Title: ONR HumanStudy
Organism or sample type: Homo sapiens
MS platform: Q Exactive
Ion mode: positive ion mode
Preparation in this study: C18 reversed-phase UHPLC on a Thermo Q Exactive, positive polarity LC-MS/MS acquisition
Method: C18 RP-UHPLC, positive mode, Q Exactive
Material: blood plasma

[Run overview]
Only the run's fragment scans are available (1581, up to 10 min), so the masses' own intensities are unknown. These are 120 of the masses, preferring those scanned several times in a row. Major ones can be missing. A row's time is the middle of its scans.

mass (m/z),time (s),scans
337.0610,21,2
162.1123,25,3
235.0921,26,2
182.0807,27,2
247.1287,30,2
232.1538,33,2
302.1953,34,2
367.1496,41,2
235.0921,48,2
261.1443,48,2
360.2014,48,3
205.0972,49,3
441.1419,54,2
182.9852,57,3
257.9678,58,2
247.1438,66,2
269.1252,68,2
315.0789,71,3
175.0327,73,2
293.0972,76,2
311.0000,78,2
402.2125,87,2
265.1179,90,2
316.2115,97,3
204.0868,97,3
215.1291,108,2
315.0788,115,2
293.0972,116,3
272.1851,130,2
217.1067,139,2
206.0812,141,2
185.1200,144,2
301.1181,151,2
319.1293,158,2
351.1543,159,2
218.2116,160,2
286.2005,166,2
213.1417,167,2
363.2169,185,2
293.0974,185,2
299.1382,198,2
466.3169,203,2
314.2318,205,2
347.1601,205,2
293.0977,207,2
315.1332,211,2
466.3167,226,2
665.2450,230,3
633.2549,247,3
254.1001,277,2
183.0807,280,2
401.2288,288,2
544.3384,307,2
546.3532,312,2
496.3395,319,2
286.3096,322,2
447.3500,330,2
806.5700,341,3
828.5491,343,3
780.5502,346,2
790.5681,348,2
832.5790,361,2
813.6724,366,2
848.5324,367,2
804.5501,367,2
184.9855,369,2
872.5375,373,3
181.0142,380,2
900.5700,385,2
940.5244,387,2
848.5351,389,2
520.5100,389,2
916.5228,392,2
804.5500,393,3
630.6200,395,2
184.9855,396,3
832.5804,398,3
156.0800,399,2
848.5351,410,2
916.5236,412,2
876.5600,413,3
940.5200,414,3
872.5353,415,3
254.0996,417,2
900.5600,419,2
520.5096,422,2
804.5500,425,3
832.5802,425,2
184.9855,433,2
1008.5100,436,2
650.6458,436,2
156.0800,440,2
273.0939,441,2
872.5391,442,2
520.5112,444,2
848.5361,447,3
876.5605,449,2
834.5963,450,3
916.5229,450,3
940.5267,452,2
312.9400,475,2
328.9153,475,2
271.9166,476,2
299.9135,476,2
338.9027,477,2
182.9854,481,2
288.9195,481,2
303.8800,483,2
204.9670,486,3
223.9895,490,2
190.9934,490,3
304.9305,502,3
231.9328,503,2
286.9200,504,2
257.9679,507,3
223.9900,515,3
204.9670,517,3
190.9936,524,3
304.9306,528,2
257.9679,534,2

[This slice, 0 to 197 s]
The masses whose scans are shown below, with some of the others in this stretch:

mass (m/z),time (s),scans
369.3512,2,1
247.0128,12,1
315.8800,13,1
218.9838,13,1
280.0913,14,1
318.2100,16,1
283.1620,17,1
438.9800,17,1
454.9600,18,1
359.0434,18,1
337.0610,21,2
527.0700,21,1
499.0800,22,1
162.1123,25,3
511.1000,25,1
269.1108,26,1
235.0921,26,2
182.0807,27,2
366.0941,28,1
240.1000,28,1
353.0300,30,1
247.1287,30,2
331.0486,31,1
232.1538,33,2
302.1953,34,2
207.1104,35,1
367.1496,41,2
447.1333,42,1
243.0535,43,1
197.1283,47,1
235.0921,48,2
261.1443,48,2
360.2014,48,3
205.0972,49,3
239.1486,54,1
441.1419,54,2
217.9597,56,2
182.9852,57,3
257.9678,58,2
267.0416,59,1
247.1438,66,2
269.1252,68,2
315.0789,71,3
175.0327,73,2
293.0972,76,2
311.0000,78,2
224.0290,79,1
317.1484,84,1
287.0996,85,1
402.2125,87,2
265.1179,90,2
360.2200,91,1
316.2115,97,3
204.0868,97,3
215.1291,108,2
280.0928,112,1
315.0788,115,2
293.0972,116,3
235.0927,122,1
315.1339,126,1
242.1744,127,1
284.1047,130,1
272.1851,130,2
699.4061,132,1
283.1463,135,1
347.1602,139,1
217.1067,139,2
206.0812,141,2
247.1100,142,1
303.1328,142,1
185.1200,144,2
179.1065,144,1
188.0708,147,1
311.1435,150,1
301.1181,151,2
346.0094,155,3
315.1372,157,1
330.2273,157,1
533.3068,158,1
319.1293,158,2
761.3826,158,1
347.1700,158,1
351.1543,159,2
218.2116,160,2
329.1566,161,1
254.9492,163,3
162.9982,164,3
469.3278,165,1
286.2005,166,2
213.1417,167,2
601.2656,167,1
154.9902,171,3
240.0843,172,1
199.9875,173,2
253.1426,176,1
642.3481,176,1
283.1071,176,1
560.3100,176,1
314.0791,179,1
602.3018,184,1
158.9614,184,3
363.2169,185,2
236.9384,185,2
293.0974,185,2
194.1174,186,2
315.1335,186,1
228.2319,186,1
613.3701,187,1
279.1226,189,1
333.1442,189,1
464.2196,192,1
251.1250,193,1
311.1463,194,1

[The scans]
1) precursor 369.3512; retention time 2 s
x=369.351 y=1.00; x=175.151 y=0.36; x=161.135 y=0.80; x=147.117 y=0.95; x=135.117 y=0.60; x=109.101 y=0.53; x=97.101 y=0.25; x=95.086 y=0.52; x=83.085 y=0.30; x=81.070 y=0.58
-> Tentatively 5-beta-cholestan-3-beta,6-beta-diol, CC(C)CCCC(C)C1CCC2C3CC(O)C4CC(O)CCC4(C)C3CCC12C or a related isomer (C27H48O2, [M+H-2H2O]+). (p = 0.67).
Assigned peaks: 81.070: C6H9+; 83.085: C6H11+; 95.086: C7H11+; 97.101: C7H13+; 109.101: C8H13+; 135.117: C10H15+; 147.117: C11H15+; 369.351: C27H45+ precursor

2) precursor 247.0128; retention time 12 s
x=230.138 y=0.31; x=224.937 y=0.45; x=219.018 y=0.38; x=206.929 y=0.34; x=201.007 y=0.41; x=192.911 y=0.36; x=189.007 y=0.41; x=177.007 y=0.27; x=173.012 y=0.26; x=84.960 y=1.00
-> Losses from the precursor: CO to 219.018, CH2O2 to 201.007, C2H2O3 to 173.012, C6H10O5 to 84.960. Formula: undetermined. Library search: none.

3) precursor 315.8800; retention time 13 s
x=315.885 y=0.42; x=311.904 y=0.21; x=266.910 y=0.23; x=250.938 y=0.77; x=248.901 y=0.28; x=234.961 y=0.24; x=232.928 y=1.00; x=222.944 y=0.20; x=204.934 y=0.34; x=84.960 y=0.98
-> Reads as inorganic or metal-containing ion. (p = 0.80)

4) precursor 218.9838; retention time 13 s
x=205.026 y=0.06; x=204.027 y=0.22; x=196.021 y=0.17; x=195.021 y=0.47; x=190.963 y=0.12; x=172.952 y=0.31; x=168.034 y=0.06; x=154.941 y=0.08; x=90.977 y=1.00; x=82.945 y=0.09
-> Best ion formula, uncertain: C7H4N2NaO3S+. This scan alone may not settle the call. Much of the strong signal is not assigned to this ion.

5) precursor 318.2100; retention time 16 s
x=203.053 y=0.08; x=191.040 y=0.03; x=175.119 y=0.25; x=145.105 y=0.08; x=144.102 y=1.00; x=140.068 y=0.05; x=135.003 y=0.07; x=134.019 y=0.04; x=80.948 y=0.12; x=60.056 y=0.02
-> Tentative formulas, best first: C16H32NO3S+ 0.24. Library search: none.

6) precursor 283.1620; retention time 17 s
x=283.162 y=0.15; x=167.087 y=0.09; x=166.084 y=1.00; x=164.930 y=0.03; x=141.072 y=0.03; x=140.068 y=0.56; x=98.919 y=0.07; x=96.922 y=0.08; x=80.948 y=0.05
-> Ion C12H24N2NaO4+, likely [M+Na]+ of C12H24N2O4; structure open. This ion alone may not settle the call. (p = 0.79).
Assigned peaks: 140.068: C5H11NNaO2+; 166.084: C7H13NNaO2+; 283.162: C12H24N2NaO4+ precursor

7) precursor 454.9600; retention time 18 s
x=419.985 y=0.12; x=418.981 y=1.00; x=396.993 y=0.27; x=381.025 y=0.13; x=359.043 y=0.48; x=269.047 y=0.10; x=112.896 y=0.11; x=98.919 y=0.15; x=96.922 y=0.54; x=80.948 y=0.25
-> Reads as inorganic or metal-containing ion. (p = 0.80)

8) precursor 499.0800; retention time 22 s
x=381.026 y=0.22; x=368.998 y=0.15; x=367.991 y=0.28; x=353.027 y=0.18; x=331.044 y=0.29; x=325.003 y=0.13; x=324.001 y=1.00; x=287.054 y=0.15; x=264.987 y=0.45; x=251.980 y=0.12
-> Likely iron adduct ion: FeC16H29NO11S+. (p = 0.56)

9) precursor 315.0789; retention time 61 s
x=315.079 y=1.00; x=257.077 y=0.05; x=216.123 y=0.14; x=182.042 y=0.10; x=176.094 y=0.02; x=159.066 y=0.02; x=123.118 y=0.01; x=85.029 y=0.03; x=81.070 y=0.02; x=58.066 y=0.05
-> Ion formula C10H16N2NaO8+; adduct and structure open. (p = 0.94). Class: Carboxylic acids and derivatives. This scan alone may not settle the call.
Assigned peaks: 58.066: C3H8N+; 81.070: C6H9+; 85.029: C4H5O2+; 182.042: C6H9NNaO4+; 257.077: C10H13N2O6+; 315.079: C10H16N2NaO8+ precursor

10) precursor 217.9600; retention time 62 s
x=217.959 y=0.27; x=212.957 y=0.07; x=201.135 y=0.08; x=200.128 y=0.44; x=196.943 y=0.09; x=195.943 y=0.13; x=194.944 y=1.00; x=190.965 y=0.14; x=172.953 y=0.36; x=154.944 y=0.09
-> Reads as inorganic or metal-containing ion. (p = 0.80)

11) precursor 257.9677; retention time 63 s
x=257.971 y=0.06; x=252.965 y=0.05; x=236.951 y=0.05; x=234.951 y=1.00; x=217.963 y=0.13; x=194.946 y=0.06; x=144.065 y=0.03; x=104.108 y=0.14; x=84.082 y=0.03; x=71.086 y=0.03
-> Reads as inorganic or metal-containing ion. (p = 0.80)

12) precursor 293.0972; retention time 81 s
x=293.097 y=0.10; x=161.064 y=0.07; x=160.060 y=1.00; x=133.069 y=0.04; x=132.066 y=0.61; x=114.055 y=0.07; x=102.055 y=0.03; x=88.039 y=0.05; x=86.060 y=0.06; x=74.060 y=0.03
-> Putatively EDTA (C10H16N2O8, [M+H]+): C(=O)(O)CN(CCN(CC(=O)O)CC(=O)O)CC(=O)O.
Assigned peaks: 74.060: C3H8NO+; 86.060: C4H8NO+; 88.039: C3H6NO2+; 102.055: C4H8NO2+; 114.055: C5H8NO2+; 132.066: C5H10NO3+; 160.060: C6H10NO4+ from *CCN(CC(=O)O)CC(=O)O; 293.097: C10H17N2O8+ precursor

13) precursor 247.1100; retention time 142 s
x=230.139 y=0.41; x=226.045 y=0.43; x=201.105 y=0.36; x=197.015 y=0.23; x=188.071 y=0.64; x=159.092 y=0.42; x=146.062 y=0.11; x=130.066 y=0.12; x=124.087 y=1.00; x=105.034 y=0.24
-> Losses from the precursor: CH2O2 to 201.105. Formula: undetermined. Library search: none.

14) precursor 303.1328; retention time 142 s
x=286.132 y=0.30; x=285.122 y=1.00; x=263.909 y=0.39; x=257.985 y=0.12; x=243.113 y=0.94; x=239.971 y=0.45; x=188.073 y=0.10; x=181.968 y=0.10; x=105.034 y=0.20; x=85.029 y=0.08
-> Losses from the precursor: H2O to 285.122, C2H4O2 to 243.113. Small ions: 85.029 C4H5O2+. Formula: undetermined. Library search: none.

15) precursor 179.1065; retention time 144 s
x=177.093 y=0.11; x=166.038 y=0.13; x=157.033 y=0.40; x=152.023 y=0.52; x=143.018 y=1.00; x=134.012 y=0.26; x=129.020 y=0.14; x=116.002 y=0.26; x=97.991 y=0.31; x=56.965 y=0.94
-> Best ion formula, uncertain: C11H15O2+. Much of the strong signal is not assigned to this ion.

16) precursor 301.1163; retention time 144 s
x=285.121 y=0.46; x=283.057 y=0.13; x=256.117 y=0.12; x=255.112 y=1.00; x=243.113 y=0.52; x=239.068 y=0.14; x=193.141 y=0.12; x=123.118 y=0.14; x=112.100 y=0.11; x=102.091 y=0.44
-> Losses from the precursor: CH2O2 to 255.112. Formula: undetermined. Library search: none.

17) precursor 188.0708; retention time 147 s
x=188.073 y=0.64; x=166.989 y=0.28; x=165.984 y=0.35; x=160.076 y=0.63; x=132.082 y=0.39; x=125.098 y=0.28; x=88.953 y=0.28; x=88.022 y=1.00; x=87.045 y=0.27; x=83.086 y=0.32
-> Losses from the precursor: CO to 160.076. Formula: undetermined. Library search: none.

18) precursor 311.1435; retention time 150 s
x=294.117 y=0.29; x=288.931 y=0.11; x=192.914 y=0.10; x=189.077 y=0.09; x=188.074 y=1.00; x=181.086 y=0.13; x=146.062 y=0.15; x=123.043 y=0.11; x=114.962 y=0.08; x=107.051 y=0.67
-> Losses from the precursor: NH3 to 294.117. Formula: undetermined. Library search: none.

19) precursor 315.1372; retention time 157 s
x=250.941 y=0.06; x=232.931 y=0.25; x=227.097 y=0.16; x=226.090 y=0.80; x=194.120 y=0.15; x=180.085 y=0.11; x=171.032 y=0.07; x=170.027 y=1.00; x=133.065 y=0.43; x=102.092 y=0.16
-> Tentative formulas, best first: C14H23N2O4S+ 0.27. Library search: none.

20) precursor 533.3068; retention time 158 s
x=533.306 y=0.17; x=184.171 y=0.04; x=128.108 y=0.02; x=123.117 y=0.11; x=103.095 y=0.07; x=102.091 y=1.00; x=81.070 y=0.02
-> Small ions: 123.117 C9H15+. Tentative formulas, best first: C25H45N2O10+ 0.10. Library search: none.

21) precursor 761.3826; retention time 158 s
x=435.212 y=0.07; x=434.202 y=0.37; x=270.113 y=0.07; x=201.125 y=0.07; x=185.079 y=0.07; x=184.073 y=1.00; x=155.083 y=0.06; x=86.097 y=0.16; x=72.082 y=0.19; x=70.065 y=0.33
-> Small ions: 86.097 C5H12N+, 72.082 C4H10N+, 70.065 C4H8N+. Often a marker: 70.065 (proline immonium); isomers are possible. Formula: undetermined. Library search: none.

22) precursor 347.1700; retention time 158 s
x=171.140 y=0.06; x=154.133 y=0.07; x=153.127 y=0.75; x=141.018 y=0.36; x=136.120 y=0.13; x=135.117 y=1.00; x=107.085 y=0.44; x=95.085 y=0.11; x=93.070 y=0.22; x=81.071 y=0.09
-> Ion C16H27O8+, likely [M+H]+ of C16H26O8; structure open. (p = 0.85).
Assigned peaks: 81.071: C6H9+; 93.070: C7H9+; 95.085: C7H11+; 107.085: C8H11+; 135.117: C10H15+; 141.018: C6H5O4+; 153.127: C10H17O+

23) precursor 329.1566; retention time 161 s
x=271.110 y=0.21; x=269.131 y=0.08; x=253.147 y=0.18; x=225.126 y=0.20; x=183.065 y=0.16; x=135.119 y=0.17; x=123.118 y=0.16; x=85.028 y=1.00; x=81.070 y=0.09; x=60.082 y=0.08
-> Best ion formula, uncertain: C14H26NaO7+. The call may need more than this one scan.

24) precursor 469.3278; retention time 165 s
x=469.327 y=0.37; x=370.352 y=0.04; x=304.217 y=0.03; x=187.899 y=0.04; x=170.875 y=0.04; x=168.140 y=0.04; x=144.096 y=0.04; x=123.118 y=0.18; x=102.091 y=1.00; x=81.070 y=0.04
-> Best ion formula, uncertain: C28H46NaO4+. This ion alone may not settle the call. Much of the strong signal is not assigned to this ion.

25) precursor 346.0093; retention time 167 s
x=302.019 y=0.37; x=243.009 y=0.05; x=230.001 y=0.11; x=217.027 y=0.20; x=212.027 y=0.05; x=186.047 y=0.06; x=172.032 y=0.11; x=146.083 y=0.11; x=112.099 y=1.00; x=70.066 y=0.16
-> Losses from the precursor: CO2 to 302.019. Small ions: 70.066 C4H8N+. Often a marker: 70.066 (proline immonium); isomers are possible. Formula: undetermined. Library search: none.

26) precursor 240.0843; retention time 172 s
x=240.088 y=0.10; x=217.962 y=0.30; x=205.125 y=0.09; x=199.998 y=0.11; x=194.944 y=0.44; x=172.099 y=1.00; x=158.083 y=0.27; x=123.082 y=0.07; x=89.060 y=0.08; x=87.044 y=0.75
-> Small ions: 89.060 C4H9O2+, 87.044 C4H7O2+. Formula: undetermined. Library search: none.

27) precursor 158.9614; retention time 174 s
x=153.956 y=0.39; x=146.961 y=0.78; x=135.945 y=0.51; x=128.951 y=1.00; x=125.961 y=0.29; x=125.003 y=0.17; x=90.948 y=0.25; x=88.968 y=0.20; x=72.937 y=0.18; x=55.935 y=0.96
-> Reads as salt cluster ion. (p = 0.80)

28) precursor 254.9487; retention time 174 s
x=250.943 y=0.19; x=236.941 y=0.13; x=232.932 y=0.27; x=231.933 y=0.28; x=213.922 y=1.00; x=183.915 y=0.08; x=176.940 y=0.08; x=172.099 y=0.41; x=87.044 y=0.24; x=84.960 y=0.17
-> Reads as inorganic or metal-containing ion. This scan alone may not settle the call. (p = 0.77)

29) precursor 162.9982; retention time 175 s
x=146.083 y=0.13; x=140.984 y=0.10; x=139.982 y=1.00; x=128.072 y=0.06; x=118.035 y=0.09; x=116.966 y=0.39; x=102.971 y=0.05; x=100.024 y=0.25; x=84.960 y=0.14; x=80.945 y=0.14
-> Reads as inorganic or metal-containing ion. This scan alone may not settle the call. (p = 0.78)

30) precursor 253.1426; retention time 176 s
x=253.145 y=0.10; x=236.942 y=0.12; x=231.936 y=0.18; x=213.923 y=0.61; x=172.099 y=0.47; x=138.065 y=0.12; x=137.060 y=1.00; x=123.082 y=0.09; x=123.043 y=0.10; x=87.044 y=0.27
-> Best ion formula, uncertain: C14H21O4+. The call may need more than this one scan. Much of the strong signal is not assigned to this ion.

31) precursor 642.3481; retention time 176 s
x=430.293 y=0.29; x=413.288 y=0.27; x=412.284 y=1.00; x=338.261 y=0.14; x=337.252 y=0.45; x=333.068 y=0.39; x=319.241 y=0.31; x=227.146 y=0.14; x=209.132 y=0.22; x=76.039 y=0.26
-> Tentatively CC(CCC(=O)NCC(=O)O)C1CCC2C3C(O)CC4CC(OC5OC(C(=O)O)C(O)C(O)C5O)CCC4(C)C3CC(O)C12C or a related isomer (C32H51NO12, [M+H]+). (p = 0.52). Class: Steroids and steroid derivatives.
Assigned peaks: 76.039: C2H6NO2+; 209.132: C16H17+; 319.241: C24H31+; 337.252: C24H33O+; 338.261: C24H34O+•; 412.284: C26H38NO3+; 430.293: C26H40NO4+
Ranked candidates for C32H51NO12 [M+H]+: CC(CCC(=O)NCC(=O)O)C1CCC2C3C(O)CC4CC(OC5OC(C(=O)O)C(O)C(O)C5O)CCC4(C)C3CC(O)C12C, p=0.09; CC(CCC(=O)NCC(=O)O)C1CCC2C3CCC4CC(OC5OC(C(=O)O)C(O)C(O)C5O)CC(O)C4(C)C3CC(O)C12C, p=0.04; CC(CCC(=O)NCC(=O)O)C1CCC2C3C(O)CC4CC(O)CCC4(C)C3CC(OC3OC(C(=O)O)C(O)C(O)C3O)C12C (in silico), p=0.03; something else, p=0.84

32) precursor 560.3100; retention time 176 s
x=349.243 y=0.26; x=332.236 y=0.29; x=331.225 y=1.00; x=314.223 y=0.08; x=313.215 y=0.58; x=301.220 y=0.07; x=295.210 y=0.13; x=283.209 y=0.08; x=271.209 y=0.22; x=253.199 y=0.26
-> Best ion formula, uncertain: C27H46NO11+. This scan alone may not settle the call.

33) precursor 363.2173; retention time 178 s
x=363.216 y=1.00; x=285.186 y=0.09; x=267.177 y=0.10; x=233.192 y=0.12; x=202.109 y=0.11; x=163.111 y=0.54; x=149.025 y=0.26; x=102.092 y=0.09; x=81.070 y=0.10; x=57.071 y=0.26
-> Tentatively Hydrocortisone, CC12CCC(=O)C=C1CCC1C2C(O)CC2(C)C1CCC2(O)C(=O)CO or a related isomer (C21H30O5, [M+H]+). (p = 0.52).
Assigned peaks: 57.071: C4H9+; 81.070: C6H9+; 163.111: C11H15O+; 285.186: C19H25O2+ (loss of C2H6O3); 363.216: C21H31O5+ precursor
Ranked candidates for C21H30O5 [M+H]+: Hydrocortisone, CC12CCC(=O)C=C1CCC1C2C(O)CC2(C)C1CCC2(O)C(=O)CO, p=0.44; COC1(C(=O)O)CCC2C3CCC4=CC(=O)CCC4(C)C3C(O)CC21C, p=0.05; something else, p=0.51

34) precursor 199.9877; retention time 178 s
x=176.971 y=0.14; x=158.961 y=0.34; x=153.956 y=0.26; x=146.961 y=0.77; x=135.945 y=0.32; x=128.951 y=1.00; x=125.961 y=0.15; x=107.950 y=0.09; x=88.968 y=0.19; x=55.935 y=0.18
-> Reads as inorganic or metal-containing ion. (p = 0.80)

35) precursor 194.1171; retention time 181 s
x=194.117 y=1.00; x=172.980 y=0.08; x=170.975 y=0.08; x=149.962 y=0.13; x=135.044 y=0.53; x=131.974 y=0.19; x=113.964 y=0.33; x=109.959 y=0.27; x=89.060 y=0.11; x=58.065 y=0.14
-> Best ion formula, uncertain: C11H16NO2+.

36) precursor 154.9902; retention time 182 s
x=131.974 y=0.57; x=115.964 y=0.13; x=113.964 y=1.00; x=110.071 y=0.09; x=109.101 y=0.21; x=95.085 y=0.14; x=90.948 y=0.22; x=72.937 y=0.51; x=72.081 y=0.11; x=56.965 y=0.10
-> Reads as inorganic or metal-containing ion. (p = 0.80)

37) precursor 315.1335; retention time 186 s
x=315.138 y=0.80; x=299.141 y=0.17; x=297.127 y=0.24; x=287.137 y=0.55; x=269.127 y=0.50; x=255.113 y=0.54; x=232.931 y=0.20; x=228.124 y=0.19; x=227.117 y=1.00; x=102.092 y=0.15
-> Losses from the precursor: CO to 287.137, CH2O2 to 269.127, C2H4O2 to 255.113. Tentative formulas, best first: C17H19N2O4+ 0.95. The first would be C17H18N2O4 as [M+H]+. Under C17H19N2O4+: assigned product ions: 287.137 C16H19N2O3+, 269.127 C16H17N2O2+, 255.113 C15H15N2O2+, 227.117 C14H15N2O+, 102.092 C5H12NO+. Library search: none.

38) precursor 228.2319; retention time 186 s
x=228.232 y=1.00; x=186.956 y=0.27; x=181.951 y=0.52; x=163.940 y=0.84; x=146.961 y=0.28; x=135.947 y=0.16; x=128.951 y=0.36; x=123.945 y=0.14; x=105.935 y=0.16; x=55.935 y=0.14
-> Reads as inorganic or metal-containing ion. (p = 0.80)

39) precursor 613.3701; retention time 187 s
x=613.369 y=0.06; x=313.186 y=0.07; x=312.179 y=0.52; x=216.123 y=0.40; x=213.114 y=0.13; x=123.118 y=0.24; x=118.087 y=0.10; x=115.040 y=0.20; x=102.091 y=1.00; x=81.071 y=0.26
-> Small ions: 118.087 C5H12NO2+, 81.071 C6H9+. Formula: undetermined. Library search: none.

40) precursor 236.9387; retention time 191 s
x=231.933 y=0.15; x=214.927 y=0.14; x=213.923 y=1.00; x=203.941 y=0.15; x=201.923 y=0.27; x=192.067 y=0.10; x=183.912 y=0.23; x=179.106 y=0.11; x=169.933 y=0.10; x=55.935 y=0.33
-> Reads as inorganic or metal-containing ion. (p = 0.80)

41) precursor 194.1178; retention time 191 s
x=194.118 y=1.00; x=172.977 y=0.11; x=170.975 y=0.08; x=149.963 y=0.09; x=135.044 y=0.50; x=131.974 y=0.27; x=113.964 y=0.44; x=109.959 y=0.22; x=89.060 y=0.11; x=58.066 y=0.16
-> Best ion formula, uncertain: C11H16NO2+.

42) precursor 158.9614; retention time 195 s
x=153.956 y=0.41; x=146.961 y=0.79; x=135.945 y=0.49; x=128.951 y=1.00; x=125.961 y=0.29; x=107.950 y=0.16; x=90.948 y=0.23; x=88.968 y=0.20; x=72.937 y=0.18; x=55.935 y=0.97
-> Reads as salt cluster ion. (p = 0.80)

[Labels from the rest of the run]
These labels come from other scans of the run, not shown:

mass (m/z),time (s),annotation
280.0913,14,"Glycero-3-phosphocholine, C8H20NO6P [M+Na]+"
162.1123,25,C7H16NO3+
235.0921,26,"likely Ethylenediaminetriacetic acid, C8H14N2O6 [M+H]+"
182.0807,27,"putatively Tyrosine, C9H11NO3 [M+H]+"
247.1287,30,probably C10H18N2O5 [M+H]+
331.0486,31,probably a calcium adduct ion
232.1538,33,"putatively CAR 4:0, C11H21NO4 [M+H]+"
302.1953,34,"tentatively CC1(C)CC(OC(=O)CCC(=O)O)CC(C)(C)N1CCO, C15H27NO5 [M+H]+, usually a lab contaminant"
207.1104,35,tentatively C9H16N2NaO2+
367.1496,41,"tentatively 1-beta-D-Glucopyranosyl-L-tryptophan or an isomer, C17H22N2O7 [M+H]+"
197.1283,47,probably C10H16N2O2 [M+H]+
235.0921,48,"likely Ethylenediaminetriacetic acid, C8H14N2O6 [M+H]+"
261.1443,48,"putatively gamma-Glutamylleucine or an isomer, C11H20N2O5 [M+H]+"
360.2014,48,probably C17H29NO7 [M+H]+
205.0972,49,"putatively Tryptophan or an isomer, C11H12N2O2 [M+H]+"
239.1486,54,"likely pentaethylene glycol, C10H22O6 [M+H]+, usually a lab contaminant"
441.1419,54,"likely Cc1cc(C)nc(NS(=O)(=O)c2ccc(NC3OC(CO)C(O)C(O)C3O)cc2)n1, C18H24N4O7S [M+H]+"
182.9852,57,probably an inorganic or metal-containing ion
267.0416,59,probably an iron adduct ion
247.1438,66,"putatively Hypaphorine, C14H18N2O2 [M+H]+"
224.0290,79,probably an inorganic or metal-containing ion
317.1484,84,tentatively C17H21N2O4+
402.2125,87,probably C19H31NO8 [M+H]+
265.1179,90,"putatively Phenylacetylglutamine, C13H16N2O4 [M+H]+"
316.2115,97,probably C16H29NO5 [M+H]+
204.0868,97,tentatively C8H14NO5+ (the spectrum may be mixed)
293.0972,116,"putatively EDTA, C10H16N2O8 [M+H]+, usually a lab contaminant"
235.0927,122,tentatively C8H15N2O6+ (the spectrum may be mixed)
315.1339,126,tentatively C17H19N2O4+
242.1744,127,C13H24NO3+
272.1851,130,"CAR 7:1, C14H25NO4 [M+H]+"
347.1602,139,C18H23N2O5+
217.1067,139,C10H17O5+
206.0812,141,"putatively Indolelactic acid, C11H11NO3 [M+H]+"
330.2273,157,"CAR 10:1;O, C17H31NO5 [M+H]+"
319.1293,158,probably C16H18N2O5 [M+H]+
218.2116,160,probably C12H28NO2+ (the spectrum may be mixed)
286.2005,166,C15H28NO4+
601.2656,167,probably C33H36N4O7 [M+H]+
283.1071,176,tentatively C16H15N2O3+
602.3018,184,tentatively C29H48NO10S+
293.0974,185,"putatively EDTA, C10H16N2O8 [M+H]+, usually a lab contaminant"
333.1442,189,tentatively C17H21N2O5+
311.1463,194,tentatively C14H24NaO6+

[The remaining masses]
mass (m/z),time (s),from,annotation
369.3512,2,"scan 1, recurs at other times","tentatively 5-beta-cholestan-3-beta,6-beta-diol or an isomer, C27H48O2 [M+H-2H2O]+ (perhaps background, or a peak's tail)"
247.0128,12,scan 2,no label
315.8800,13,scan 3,probably an inorganic or metal-containing ion
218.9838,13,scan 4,tentatively C7H4N2NaO3S+ (the spectrum may be mixed)
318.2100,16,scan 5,no label
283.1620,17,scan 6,probably C12H24N2O4 [M+Na]+
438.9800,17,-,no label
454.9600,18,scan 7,probably an inorganic or metal-containing ion
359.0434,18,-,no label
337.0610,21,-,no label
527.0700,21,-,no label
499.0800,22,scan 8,probably an iron adduct ion
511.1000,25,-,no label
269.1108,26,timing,probably [M+Na]+ of the molecule that gives 247.1287 (C10H18N2O5)
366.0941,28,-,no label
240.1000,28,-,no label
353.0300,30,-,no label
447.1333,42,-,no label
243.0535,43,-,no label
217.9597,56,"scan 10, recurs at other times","probably an inorganic or metal-containing ion (perhaps background, or a peak's tail)"
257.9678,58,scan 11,probably an inorganic or metal-containing ion
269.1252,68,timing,probably [M+Na]+ of the molecule that gives 247.1438 (putatively Hypaphorine)
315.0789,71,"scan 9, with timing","probably [M+Na]+ of the molecule that gives 293.0972 (putatively EDTA), usually a lab contaminant"
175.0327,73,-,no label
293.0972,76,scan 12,"putatively EDTA, C10H16N2O8 [M+H]+, usually a lab contaminant"
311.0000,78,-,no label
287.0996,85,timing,probably [M+Na]+ of the molecule that gives 265.1179 (putatively Phenylacetylglutamine)
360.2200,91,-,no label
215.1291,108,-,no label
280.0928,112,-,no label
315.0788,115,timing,"probably [M+Na]+ of the molecule that gives 293.0972 (putatively EDTA), usually a lab contaminant"
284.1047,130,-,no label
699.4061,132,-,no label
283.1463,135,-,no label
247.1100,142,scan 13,no label
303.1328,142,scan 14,no label
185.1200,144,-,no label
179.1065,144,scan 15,tentatively C11H15O2+ (the spectrum may be mixed)
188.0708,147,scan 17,no label
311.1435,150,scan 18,no label
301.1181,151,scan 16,no label
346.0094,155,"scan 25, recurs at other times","no label (perhaps background, or a peak's tail)"
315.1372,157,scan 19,no label
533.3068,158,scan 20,no label
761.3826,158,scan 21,no label
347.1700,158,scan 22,probably C16H26O8 [M+H]+
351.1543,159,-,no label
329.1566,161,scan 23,tentatively C14H26NaO7+
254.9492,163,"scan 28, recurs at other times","probably an inorganic or metal-containing ion (perhaps background, or a peak's tail)"
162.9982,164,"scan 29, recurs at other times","probably an inorganic or metal-containing ion (perhaps background, or a peak's tail)"
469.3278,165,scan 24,tentatively C28H46NaO4+ (the spectrum may be mixed)
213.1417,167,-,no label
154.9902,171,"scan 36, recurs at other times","probably an inorganic or metal-containing ion (perhaps background, or a peak's tail)"
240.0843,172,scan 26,no label
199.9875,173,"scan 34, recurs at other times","probably an inorganic or metal-containing ion (perhaps background, or a peak's tail)"
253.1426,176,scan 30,tentatively C14H21O4+ (the spectrum may be mixed)
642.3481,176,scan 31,"tentatively CC(CCC(=O)NCC(=O)O)C1CCC2C3C(O)CC4CC(OC5OC(C(=O)O)C(O)C(O)C5O)CCC4(C)C3CC(O)C12C or an isomer, C32H51NO12 [M+H]+"
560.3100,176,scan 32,tentatively C27H46NO11+
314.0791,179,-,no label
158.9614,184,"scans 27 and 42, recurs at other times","probably a salt cluster ion (perhaps background, or a peak's tail)"
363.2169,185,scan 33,"tentatively Hydrocortisone or an isomer, C21H30O5 [M+H]+"
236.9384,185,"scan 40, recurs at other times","probably an inorganic or metal-containing ion (perhaps background, or a peak's tail)"
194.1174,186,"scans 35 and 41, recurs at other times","tentatively C11H16NO2+ (perhaps background, or a peak's tail)"
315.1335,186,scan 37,no label
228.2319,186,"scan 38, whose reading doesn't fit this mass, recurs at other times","no label (perhaps background, or a peak's tail)"
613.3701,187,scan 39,no label
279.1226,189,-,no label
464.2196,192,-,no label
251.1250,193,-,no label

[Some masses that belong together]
- At 30 s, 2 masses probably come from one molecule, C10H18N2O5: 247.1287 [M+H]+ and 269.1108 [M+Na]+.
- At 66 s, 2 masses probably come from one molecule, putatively Hypaphorine (C14H18N2O2): 247.1438 [M+H]+ and 269.1252 [M+Na]+.
- At 76 s, 2 masses probably come from one molecule, putatively EDTA (C10H16N2O8), usually a lab contaminant: 293.0972 [M+H]+ and 315.0789 [M+Na]+.
- At 90 s, 2 masses probably come from one molecule, putatively Phenylacetylglutamine (C13H16N2O4): 265.1179 [M+H]+ and 287.0996 [M+Na]+.
- At 116 s, 2 masses probably come from one molecule, putatively EDTA (C10H16N2O8), usually a lab contaminant: 293.0972 [M+H]+ and 315.0788 [M+Na]+.